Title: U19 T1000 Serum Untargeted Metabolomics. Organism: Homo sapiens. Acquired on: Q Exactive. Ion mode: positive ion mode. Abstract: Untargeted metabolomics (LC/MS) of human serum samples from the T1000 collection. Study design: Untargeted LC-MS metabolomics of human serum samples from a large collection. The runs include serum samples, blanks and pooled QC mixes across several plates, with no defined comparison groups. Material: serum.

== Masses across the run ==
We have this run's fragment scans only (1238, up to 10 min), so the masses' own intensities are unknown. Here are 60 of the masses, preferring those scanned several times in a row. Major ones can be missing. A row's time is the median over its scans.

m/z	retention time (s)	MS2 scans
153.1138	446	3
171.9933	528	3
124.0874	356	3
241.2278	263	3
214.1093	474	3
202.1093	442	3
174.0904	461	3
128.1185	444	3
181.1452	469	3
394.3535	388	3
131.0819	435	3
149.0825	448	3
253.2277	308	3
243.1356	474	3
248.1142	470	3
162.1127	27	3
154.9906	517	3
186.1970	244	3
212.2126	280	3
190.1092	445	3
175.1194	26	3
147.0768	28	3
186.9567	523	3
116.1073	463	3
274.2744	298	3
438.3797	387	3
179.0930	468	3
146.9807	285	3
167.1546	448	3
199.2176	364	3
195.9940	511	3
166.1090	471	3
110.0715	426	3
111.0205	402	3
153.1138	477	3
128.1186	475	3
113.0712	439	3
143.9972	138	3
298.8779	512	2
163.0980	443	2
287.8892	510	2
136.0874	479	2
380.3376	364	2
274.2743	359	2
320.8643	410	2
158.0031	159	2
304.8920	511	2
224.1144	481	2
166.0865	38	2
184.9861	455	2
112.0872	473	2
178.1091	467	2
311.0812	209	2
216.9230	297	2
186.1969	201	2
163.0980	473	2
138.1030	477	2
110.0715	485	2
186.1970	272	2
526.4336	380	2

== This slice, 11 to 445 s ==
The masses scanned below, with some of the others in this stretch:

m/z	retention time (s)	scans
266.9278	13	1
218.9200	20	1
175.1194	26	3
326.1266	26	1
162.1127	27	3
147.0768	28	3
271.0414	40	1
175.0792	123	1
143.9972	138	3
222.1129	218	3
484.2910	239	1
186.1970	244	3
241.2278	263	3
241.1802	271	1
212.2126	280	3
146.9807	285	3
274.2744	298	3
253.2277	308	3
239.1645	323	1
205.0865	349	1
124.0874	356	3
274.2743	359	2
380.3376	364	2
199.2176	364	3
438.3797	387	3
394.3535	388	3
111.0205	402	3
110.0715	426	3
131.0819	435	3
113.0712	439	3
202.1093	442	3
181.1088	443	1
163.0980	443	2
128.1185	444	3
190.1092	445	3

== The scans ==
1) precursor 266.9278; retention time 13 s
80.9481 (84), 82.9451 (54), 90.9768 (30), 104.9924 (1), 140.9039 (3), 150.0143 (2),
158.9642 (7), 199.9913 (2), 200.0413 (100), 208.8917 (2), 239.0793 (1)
Reads as inorganic or metal-containing ion. This scan alone may not settle the call.

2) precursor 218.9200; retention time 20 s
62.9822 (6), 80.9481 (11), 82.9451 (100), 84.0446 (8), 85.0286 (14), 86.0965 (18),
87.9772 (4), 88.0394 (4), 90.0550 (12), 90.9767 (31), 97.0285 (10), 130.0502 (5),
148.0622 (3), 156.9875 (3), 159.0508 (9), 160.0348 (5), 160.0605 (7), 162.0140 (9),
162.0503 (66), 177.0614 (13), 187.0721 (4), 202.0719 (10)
Unknown.

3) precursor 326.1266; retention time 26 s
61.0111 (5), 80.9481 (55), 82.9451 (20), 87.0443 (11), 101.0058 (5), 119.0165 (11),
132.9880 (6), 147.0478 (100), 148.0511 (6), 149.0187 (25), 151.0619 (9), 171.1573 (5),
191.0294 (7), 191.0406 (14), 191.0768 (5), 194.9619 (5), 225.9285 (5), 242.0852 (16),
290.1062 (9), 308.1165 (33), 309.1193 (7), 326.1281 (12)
Likely formula C12H23NO7S ([M+H]+, ion C12H24NO7S+).
Peaks: 61.0111 C2H5S+; 87.0443 C4H7O2+; 101.0058 C4H5OS+; 119.0165 C4H7O2S+; 147.0478 C6H11O2S+ loss of C6H13NO5; 191.0406 C10H9NOS+•; 242.0852 C11H16NO3S+; 290.1062 C12H20NO5S+ loss of 2 H2O; 308.1165 C12H22NO6S+ loss of H2O; 326.1281 C12H24NO7S+ precursor

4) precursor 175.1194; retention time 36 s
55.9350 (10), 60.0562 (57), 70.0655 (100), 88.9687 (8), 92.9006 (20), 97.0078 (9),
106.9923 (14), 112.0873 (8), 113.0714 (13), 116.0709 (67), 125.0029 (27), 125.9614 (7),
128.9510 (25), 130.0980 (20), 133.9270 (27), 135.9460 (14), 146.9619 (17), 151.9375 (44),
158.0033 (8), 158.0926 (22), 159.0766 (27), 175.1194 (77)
[M+H]+ of C6H14N4O2, probably Arginine, NC(N)=NCCCC(N)C(=O)O. Likely class: Carboxylic acids and derivatives.
Candidates for C6H14N4O2 [M+H]+, with the chance of each: Arginine, NC(N)=NCCCC(N)C(=O)O (83%); other (17%)
Peaks: 70.0655 C4H8N+ loss of C2H7N3O2; 112.0873 C5H10N3+ loss of CH5NO2; 113.0714 C5H9N2O+ loss of CH6N2O; 116.0709 C5H10NO2+ loss of CH5N3; 130.0980 C5H12N3O+ loss of CH3NO; 158.0926 C6H12N3O2+ loss of NH3; 175.1194 C6H15N4O2+ precursor

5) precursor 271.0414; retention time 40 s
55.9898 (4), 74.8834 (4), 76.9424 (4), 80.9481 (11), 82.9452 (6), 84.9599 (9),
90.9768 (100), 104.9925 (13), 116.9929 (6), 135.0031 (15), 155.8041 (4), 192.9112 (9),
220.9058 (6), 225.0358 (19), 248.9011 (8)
Reads as inorganic or metal-containing ion.

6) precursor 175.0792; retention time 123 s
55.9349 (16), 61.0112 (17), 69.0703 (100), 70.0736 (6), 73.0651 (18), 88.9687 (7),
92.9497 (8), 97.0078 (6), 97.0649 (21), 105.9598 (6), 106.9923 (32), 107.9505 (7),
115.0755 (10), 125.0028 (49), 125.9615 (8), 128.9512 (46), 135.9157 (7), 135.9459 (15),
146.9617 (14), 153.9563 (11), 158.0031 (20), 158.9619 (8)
Ion formula probably C8H15O2S+. The call may need more than this one scan. Much of the strong signal is not assigned to this ion.

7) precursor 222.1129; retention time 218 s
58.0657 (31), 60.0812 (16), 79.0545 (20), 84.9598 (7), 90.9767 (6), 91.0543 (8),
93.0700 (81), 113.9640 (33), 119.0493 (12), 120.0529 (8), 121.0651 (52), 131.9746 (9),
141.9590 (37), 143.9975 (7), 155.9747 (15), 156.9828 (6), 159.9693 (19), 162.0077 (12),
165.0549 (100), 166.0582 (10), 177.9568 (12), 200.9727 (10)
Likely formula C12H15NO3 ([M+H]+, ion C12H16NO3+).
Peaks: 58.0657 C3H8N+ loss of C9H8O3; 60.0812 C3H10N+ loss of C9H6O3; 79.0545 C6H7+ loss of C6H9NO3; 91.0543 C7H7+ loss of C5H9NO3; 93.0700 C7H9+ loss of C5H7NO3; 119.0493 C8H7O+ loss of C4H9NO2; 121.0651 C8H9O+ loss of C4H7NO2; 165.0549 C9H9O3+ loss of C3H7N

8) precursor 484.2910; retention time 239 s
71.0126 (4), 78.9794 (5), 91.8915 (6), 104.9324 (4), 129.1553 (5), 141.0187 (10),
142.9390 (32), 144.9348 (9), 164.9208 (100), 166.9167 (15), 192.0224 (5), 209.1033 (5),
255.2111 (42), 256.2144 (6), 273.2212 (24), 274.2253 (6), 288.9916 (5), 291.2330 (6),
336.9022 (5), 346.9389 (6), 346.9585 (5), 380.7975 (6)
Ion formula C25H42NO8+; adduct and structure open. This scan alone may not settle the call. Much of the strong signal is not assigned to this ion.

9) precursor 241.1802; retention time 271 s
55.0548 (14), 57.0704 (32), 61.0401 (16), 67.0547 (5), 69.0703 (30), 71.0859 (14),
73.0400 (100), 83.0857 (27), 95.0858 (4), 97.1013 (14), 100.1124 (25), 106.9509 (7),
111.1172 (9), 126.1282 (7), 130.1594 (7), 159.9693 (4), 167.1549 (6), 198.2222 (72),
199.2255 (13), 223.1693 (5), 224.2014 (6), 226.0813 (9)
Ion formula probably C14H25O3+.

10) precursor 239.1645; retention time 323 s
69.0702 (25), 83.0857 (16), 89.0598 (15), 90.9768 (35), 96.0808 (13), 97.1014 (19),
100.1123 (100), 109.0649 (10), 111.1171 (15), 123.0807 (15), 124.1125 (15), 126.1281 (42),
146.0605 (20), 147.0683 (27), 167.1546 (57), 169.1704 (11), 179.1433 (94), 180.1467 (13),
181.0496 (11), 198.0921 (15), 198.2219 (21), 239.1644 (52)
Ion formula probably C14H23O3+. Much of the strong signal is not assigned to this ion.

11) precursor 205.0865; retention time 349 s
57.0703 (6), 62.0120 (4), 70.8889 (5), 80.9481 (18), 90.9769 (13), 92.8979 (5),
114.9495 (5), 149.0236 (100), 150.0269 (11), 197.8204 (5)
Ion formula C12H13O3+; adduct and structure open.
Peaks: 57.0703 C4H9+ loss of C8H4O3; 149.0236 C8H5O3+ loss of C4H8

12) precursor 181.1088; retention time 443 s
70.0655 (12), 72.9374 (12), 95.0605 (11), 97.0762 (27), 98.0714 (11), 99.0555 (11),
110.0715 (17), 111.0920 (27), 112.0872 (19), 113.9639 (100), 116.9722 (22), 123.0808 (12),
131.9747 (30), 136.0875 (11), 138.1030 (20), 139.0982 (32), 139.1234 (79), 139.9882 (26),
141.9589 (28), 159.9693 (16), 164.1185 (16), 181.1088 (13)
Ion formula C8H13N4O+; adduct and structure open. This ion alone may not settle the call. Much of the strong signal is not assigned to this ion.

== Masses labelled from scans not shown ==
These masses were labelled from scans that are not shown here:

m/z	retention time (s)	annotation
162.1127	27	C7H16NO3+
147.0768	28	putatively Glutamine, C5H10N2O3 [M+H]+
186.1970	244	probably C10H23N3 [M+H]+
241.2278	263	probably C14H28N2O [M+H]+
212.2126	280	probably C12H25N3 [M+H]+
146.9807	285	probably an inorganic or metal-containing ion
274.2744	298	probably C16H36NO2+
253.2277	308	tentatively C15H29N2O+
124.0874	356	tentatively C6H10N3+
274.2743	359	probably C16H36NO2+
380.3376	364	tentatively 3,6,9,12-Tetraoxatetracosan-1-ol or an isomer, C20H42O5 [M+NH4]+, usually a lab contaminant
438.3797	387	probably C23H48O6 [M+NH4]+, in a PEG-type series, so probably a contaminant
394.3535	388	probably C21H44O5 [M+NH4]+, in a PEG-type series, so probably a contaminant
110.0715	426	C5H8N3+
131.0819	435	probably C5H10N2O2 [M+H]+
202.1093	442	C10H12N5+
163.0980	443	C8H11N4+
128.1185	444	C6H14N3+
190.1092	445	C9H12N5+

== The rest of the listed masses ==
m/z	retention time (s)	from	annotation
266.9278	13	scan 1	probably an inorganic or metal-containing ion
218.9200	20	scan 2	unlabelled
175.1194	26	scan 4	likely Arginine, C6H14N4O2 [M+H]+
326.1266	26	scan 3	probably C12H23NO7S [M+H]+
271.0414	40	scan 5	probably an inorganic or metal-containing ion
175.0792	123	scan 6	tentatively C8H15O2S+ (the spectrum may be mixed)
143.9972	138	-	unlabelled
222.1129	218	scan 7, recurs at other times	probably C12H15NO3 [M+H]+ (perhaps background, or a peak's tail)
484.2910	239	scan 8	probably C25H42NO8+ (the spectrum may be mixed)
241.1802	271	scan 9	tentatively C14H25O3+
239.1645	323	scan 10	tentatively C14H23O3+ (the spectrum may be mixed)
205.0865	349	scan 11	C12H13O3+
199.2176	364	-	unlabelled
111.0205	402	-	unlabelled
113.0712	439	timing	probably [M+H-H2O]+ of the molecule that gives 131.0819 (C5H10N2O2)
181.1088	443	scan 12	probably C8H13N4O+ (the spectrum may be mixed)

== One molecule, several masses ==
- At 435 s, 2 masses probably come from one molecule, C5H10N2O2: 131.0819 [M+H]+ and 113.0712 [M+H-H2O]+.